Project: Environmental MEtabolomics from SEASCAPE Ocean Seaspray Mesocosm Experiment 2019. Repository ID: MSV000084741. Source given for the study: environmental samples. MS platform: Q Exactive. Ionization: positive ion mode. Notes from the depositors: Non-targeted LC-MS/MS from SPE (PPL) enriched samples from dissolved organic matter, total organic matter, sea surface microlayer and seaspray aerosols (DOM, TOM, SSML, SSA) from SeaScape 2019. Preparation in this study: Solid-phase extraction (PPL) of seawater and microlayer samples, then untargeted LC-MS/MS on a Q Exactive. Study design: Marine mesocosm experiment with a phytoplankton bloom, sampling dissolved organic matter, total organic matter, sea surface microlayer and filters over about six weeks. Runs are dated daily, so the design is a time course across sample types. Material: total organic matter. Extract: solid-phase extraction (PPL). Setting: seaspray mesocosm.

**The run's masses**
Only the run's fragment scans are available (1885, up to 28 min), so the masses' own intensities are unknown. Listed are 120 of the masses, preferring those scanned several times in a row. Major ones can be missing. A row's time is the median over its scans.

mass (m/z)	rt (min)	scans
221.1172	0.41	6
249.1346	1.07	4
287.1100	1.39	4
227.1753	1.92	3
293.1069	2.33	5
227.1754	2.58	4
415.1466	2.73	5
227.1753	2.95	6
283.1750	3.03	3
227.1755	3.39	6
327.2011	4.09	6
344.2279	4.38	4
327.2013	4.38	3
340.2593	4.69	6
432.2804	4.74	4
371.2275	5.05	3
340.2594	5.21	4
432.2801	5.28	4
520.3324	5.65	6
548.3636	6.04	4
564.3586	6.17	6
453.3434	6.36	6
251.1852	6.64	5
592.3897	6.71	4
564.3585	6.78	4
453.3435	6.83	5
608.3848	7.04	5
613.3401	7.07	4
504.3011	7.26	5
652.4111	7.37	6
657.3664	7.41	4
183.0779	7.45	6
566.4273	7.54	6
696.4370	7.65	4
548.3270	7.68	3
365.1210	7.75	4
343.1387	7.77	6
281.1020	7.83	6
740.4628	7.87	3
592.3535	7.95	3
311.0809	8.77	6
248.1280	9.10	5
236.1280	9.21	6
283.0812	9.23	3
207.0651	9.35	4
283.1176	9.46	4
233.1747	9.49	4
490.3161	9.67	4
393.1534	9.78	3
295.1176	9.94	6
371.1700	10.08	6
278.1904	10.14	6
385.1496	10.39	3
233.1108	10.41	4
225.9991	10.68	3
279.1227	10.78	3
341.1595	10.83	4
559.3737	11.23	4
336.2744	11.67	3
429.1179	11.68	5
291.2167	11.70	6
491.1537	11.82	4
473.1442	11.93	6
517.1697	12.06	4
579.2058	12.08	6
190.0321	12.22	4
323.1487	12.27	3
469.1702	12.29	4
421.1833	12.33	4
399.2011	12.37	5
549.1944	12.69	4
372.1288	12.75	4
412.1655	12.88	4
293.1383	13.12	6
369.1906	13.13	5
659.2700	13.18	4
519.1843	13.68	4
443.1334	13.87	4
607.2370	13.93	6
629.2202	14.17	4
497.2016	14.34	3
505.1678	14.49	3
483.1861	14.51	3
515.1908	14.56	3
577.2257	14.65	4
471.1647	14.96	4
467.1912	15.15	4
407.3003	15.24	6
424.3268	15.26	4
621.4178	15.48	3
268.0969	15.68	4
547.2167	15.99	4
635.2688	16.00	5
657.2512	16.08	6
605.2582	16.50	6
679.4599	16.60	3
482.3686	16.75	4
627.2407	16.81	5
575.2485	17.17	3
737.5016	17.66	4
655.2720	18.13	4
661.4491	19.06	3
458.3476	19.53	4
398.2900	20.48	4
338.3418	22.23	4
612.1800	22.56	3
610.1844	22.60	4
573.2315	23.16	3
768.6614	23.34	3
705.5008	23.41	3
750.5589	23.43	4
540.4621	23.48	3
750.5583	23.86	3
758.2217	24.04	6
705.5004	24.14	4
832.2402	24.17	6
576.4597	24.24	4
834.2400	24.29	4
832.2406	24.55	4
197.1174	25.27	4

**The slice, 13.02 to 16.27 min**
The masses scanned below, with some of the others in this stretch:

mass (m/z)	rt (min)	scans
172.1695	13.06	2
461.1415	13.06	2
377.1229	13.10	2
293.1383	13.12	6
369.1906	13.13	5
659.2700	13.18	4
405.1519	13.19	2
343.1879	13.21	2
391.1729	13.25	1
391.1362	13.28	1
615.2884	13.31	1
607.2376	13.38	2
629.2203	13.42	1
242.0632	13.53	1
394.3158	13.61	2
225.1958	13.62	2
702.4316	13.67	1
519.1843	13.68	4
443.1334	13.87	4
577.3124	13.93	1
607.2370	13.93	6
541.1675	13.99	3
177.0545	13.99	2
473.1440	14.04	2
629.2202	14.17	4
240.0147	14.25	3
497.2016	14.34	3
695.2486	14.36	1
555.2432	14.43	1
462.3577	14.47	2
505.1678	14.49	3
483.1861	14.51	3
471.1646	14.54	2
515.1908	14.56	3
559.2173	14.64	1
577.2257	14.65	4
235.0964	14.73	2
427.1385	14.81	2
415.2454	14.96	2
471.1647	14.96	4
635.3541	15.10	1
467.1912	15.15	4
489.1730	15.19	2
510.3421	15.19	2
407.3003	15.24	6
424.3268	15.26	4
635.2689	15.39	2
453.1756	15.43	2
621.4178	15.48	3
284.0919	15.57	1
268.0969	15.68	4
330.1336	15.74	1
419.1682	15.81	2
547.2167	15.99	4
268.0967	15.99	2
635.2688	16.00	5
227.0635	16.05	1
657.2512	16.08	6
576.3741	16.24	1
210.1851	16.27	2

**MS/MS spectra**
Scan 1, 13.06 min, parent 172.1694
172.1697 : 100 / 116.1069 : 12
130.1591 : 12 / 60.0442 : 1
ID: [M+H]+ of C10H21NO, probably N,N-Dibutylacetamide, CCCCN(CCCC)C(C)=O.
Peaks: 172.1697: C10H22NO+ (precursor) | 130.1591: C8H20N+ | 116.1069: C6H14NO+ (piece *N(CCCC)C(C)=O) | 60.0442: C2H6NO+
Possible structures for C10H21NO [M+H]+ (probability): N,N-Dibutylacetamide, CCCCN(CCCC)C(C)=O 0.71 | other 0.29

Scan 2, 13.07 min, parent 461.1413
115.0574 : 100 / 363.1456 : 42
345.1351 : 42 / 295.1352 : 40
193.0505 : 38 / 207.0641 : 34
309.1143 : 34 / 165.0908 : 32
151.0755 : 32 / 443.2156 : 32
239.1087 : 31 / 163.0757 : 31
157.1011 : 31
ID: Ion formula probably C21H26NaO10+. This scan alone may not settle the call.

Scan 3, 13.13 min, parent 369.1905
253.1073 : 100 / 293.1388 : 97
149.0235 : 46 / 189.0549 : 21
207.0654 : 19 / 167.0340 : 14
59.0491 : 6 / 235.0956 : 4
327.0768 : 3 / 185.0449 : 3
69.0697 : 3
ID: C19H29O7+; most likely C19H28O7 as [M+H]+. No structure assigned.
Peaks: 293.1388: C16H21O5+ | 253.1073: C13H17O5+ | 207.0654: C11H11O4+ | 189.0549: C11H9O3+ | 167.0340: C8H7O4+ | 149.0235: C8H5O3+ | 59.0491: C3H7O+

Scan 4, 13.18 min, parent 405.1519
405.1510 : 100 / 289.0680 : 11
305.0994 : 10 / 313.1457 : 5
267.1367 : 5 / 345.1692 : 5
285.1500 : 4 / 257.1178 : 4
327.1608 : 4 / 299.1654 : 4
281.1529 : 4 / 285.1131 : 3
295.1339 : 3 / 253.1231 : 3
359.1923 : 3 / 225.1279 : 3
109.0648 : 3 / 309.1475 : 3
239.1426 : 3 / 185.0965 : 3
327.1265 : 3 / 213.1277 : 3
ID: Ion formula probably C19H26NaO8+.
Peaks: 405.1510: C19H26NaO8+ (precursor) | 305.0994: C14H18NaO6+ | 289.0680: C13H14NaO6+ | 257.1178: C16H17O3+ | 253.1231: C17H17O2+ | 239.1426: C17H19O+ | 225.1279: C16H17O+ | 213.1277: C15H17O+ | 185.0965: C13H13O+ | 109.0648: C7H9O+

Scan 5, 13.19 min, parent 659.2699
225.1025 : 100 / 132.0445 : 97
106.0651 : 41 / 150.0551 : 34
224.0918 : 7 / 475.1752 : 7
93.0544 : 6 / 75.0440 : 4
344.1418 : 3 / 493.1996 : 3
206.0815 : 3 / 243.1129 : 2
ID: C35H39N4O9+; most likely C35H38N4O9 as [M+H]+. No structure assigned.
Peaks: 475.1752: C28H27O7+ | 225.1025: C14H13N2O+ | 224.0918: C11H14NO4+ | 150.0551: C8H8NO2+ | 132.0445: C8H6NO+ | 106.0651: C7H8N+ | 93.0544: C3H9O3+ | 75.0440: C3H7O2+
Possible structures for C35H38N4O9 [M+H]+ (probability): O=C(Nc1ccc(Cc2ccc(NC(=O)OCC(O)CO)cc2)cc1)Nc1ccc(Cc2ccc(NC(=O)OCC(O)CO)cc2)cc1 (in silico) 0.20 | other 0.80

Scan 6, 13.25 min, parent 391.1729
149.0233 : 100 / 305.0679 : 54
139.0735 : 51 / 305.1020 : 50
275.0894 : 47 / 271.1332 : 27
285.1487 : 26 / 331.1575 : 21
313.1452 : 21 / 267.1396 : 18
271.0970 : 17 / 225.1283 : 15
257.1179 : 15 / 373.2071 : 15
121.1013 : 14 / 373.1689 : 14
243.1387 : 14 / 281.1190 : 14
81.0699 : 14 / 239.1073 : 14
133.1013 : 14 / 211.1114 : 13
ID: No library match. Formula: undetermined. Fragments with one fitting formula: 133.1013 C10H13+, 121.1013 C9H13+, 81.0699 C6H9+.

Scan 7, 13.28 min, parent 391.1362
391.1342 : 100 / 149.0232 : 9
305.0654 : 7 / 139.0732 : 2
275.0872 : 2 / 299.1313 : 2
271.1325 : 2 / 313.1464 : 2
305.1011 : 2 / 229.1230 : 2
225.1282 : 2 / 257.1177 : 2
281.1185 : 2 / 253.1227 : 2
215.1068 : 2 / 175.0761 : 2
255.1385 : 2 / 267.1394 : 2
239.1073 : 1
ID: Ion formula probably C18H24NaO8+. This scan alone may not settle the call.
Peaks: 391.1342: C18H24NaO8+ (precursor) | 305.1011: C16H17O6+ | 271.1325: C17H19O3+ | 257.1177: C16H17O3+ | 255.1385: C17H19O2+ | 253.1227: C17H17O2+ | 239.1073: C16H15O2+ | 229.1230: C15H17O2+ | 225.1282: C16H17O+ | 215.1068: C14H15O2+ | 175.0761: C11H11O2+ | 149.0232: C8H5O3+ | 139.0732: C6H12NaO2+

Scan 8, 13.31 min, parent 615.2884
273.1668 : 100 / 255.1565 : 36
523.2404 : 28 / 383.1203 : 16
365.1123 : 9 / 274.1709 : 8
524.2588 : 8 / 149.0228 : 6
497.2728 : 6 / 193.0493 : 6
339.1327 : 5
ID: Ion formula probably C30H44N2NaO10+.
Peaks: 523.2404: C27H36N2NaO7+ | 383.1203: C18H20N2NaO6+ | 273.1668: C12H26NaO5+ | 255.1565: C12H24NaO4+ | 193.0493: C10H9O4+ | 149.0228: C8H5O3+

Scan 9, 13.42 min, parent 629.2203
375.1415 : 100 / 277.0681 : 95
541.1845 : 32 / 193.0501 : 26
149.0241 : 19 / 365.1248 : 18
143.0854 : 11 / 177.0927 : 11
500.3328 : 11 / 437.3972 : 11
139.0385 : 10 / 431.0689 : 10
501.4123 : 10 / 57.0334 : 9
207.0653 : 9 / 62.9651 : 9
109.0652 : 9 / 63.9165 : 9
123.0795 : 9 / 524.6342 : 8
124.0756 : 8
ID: C30H38NaO13+; most likely C30H38O13 as [M+Na]+. No structure assigned.
Peaks: 375.1415: C18H24NaO7+ | 277.0681: C12H14NaO6+ | 207.0653: C11H11O4+ | 193.0501: C10H9O4+ | 149.0241: C8H5O3+ | 143.0854: C11H11+ | 139.0385: C7H7O3+ | 123.0795: C8H11O+ | 109.0652: C7H9O+ | 57.0334: C3H5O+

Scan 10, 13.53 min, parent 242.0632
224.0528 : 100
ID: C14H12NOS+; most likely C14H11NOS as [M+H]+. No structure assigned.
Peaks: 224.0528: C14H10NS+
Possible structures for C14H11NOS [M+H]+ (probability): 1,3-benzothiazol-2-yl(phenyl)methanol, OC(c1ccccc1)c1nc2ccccc2s1 0.13 | other 0.87

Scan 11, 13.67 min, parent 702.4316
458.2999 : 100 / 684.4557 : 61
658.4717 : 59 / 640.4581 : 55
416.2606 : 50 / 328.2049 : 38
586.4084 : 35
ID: C38H60N3O9+; most likely C38H59N3O9 as [M+H]+. No structure assigned. This scan alone may not settle the call.
Peaks: 586.4084: C35H56NO6+ | 458.2999: C26H40N3O4+ | 416.2606: C16H38N3O9+ | 328.2049: C24H26N+

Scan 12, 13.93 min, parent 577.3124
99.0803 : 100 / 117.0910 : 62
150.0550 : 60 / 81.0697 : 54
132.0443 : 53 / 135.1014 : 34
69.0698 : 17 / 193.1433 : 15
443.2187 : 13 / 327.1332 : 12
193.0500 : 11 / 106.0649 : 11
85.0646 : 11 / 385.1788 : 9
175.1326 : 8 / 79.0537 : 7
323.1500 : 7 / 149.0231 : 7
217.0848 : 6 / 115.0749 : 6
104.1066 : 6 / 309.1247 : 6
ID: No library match. Formula: undetermined. Fragments with one fitting formula: 135.1014 C6H15O3+, 117.0910 C6H13O2+, 115.0749 C6H11O2+, 106.0649 C7H8N+, 104.1066 C5H14NO+, 99.0803 C6H11O+, 85.0646 C5H9O+, 81.0697 C6H9+, 69.0698 C5H9+.

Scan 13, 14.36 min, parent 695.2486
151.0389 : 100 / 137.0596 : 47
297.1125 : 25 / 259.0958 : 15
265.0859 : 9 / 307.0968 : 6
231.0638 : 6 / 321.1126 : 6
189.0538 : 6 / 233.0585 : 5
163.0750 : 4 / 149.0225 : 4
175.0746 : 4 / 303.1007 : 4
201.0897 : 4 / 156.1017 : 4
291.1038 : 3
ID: Composition C40H39O11+; not identified further.
Peaks: 321.1126: C20H17O4+ | 307.0968: C19H15O4+ | 297.1125: C18H17O4+ | 265.0859: C17H13O3+ | 259.0958: C15H15O4+ | 189.0538: C11H9O3+ | 163.0750: C10H11O2+ | 151.0389: C8H7O3+ | 149.0225: C8H5O3+ | 137.0596: C8H9O2+

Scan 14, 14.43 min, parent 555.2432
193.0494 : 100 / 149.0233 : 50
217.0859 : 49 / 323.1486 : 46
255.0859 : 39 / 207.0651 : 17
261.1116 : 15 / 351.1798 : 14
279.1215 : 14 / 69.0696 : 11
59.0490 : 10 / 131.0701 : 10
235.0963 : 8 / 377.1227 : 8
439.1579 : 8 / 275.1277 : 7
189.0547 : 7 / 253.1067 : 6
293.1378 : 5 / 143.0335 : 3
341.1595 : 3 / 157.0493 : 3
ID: Ion formula probably C27H39O12+.
Peaks: 377.1227: C19H21O8+ | 351.1798: C19H27O6+ | 323.1486: C17H23O6+ | 293.1378: C16H21O5+ | 275.1277: C16H19O4+ | 261.1116: C15H17O4+ | 255.0859: C12H15O6+ | 253.1067: C13H17O5+ | 235.0963: C13H15O4+ | 217.0859: C13H13O3+ | 207.0651: C11H11O4+ | 193.0494: C10H9O4+ | 189.0547: C11H9O3+ | 149.0233: C8H5O3+ | 131.0701: C6H11O3+ | 69.0696: C5H9+ | 59.0490: C3H7O+

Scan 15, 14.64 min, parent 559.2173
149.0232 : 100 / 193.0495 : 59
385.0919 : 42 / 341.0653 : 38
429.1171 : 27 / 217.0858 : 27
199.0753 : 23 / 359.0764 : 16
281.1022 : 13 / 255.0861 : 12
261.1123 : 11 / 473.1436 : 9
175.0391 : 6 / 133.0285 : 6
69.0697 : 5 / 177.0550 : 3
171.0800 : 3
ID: Level 4: C29H35O11+.
Peaks: 473.1436: C24H25O10+ | 429.1171: C22H21O9+ | 385.0919: C20H17O8+ | 359.0764: C18H15O8+ | 341.0653: C18H13O7+ | 281.1022: C14H17O6+ | 261.1123: C15H17O4+ | 255.0861: C12H15O6+ | 217.0858: C13H13O3+ | 199.0753: C13H11O2+ | 193.0495: C10H9O4+ | 175.0391: C10H7O3+ | 149.0232: C8H5O3+ | 133.0285: C8H5O2+ | 69.0697: C5H9+

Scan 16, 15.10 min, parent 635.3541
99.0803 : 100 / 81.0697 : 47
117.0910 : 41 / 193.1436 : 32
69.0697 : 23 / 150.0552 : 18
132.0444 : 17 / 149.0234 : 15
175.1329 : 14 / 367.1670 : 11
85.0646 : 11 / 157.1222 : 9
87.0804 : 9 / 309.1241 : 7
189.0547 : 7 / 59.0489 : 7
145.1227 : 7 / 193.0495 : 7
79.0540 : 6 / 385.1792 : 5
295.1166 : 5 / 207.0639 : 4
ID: C33H51N2O10+; most likely C33H50N2O10 as [M+H]+. No structure assigned.
Peaks: 309.1241: C18H17N2O3+ | 295.1166: C15H19O6+ | 193.1436: C9H21O4+ | 193.0495: C10H9O4+ | 189.0547: C11H9O3+ | 175.1329: C9H19O3+ | 157.1222: C9H17O2+ | 150.0552: C8H8NO2+ | 149.0234: C8H5O3+ | 145.1227: C8H17O2+ | 132.0444: C8H6NO+ | 117.0910: C6H13O2+ | 99.0803: C6H11O+ | 87.0804: C5H11O+ | 85.0646: C5H9O+ | 81.0697: C6H9+ | 79.0540: C6H7+ | 69.0697: C5H9+ | 59.0489: C3H7O+

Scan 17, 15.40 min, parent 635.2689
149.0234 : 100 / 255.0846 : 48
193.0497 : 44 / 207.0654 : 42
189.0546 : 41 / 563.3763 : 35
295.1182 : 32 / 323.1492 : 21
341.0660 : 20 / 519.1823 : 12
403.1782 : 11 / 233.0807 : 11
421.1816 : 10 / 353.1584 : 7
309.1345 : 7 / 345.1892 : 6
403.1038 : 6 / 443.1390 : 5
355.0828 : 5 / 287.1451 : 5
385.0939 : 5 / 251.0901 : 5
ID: C32H43O13+; most likely C32H42O13 as [M+H]+. No structure assigned. Another ion of the same compound would help confirm this.
Peaks: 353.1584: C18H25O7+ | 341.0660: C18H13O7+ | 323.1492: C17H23O6+ | 295.1182: C15H19O6+ | 233.0807: C13H13O4+ | 207.0654: C11H11O4+ | 193.0497: C10H9O4+ | 189.0546: C11H9O3+ | 149.0234: C8H5O3+

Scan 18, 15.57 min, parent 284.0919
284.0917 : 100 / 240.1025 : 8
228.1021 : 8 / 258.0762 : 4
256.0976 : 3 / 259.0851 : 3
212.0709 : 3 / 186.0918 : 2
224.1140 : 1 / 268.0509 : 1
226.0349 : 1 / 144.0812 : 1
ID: Composition C16H14NO4+; not identified further.
Peaks: 284.0917: C16H14NO4+ (precursor) | 258.0762: C14H12NO4+ | 256.0976: C15H14NO3+ | 240.1025: C15H14NO2+ | 228.1021: C14H14NO2+ | 212.0709: C13H10NO2+ | 186.0918: C12H12NO+ | 144.0812: C10H10N+

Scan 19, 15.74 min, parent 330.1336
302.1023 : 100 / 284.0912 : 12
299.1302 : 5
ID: C18H20NO5+; most likely C18H19NO5 as [M+H]+. No structure assigned.
Peaks: 302.1023: C16H16NO5+ | 284.0912: C16H14NO4+

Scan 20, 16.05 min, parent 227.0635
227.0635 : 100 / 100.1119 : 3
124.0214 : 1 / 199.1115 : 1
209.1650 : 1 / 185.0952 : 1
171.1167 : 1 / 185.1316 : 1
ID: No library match. Formula: undetermined.

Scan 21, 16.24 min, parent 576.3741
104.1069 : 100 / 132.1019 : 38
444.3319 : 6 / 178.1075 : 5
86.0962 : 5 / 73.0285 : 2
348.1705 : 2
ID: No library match. Formula candidates: C29H54NO10+ 0.86. Under C29H54NO10+: fragment formulas: 444.3319 C24H46NO6+, 178.1075 C7H16NO4+.

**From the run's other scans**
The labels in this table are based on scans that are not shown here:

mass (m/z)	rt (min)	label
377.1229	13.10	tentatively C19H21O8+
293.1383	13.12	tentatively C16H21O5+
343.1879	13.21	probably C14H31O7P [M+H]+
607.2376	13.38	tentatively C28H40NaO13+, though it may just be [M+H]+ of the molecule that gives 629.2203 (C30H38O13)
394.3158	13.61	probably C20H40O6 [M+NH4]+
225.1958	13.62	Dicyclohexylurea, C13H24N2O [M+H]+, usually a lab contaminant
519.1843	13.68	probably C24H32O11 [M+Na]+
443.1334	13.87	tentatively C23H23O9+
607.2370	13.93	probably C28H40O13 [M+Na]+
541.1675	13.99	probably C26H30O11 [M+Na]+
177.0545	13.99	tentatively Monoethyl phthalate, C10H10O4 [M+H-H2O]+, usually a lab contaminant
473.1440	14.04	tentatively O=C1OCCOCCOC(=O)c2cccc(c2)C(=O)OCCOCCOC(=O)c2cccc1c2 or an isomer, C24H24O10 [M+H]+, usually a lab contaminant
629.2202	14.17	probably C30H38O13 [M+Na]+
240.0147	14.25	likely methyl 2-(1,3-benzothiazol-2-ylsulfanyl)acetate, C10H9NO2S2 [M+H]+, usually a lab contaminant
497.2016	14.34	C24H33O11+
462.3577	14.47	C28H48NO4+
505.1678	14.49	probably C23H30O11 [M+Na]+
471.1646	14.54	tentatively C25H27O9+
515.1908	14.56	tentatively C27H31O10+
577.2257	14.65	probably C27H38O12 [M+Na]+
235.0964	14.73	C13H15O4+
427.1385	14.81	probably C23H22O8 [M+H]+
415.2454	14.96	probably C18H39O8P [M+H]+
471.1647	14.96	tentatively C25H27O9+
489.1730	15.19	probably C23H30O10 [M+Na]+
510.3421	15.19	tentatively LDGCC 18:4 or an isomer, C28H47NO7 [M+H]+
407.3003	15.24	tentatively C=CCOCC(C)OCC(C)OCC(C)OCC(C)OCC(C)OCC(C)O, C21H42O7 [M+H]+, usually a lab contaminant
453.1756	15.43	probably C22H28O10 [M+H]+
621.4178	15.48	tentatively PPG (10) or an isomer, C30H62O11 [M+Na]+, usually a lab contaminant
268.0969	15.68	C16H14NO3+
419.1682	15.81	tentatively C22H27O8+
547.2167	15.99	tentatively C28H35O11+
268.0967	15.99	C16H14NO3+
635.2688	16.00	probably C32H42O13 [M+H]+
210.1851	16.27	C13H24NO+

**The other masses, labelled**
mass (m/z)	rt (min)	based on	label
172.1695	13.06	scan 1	likely N,N-Dibutylacetamide, C10H21NO [M+H]+, usually a lab contaminant
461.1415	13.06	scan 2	tentatively C21H26NaO10+
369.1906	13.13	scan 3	probably C19H28O7 [M+H]+
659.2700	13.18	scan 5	probably C35H38N4O9 [M+H]+
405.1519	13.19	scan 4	tentatively C19H26NaO8+
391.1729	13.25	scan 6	unknown
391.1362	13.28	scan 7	tentatively C18H24NaO8+
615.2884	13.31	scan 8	tentatively C30H44N2NaO10+
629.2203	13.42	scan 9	probably C30H38O13 [M+Na]+
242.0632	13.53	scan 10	probably C14H11NOS [M+H]+
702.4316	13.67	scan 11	probably C38H59N3O9 [M+H]+
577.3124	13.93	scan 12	unknown
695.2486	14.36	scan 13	C40H39O11+
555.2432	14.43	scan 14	tentatively C27H39O12+
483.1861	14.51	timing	probably [M+H]+ of the molecule that gives 505.1678 (C23H30O11)
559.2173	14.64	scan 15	C29H35O11+
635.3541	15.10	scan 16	probably C33H50N2O10 [M+H]+
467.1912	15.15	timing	probably [M+H]+ of the molecule that gives 489.1730 (C23H30O10)
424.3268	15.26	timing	probably [M+NH4]+ of the molecule that gives 407.3003 (tentatively C=CCOCC(C)OCC(C)OCC(C)OCC(C)OCC(C)OCC(C)O), usually a lab contaminant
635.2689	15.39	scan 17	probably C32H42O13 [M+H]+
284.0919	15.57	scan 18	C16H14NO4+
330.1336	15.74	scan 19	probably C18H19NO5 [M+H]+
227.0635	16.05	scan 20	unknown
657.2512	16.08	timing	probably [M+Na]+ of the molecule that gives 635.2688 (C32H42O13)
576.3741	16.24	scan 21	unknown

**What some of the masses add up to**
- At 14.49 min, 2 masses probably come from one molecule, C23H30O11: 505.1678 [M+Na]+ and 483.1861 [M+H]+.
- At 15.19 min, 2 masses probably come from one molecule, C23H30O10: 489.1730 [M+Na]+ and 467.1912 [M+H]+.
- At 15.24 min, 2 masses probably come from one molecule, tentatively C=CCOCC(C)OCC(C)OCC(C)OCC(C)OCC(C)OCC(C)O (C21H42O7), usually a lab contaminant: 407.3003 [M+H]+ and 424.3268 [M+NH4]+.
- At 16.00 min, 2 masses probably come from one molecule, C32H42O13: 635.2688 [M+H]+ and 657.2512 [M+Na]+.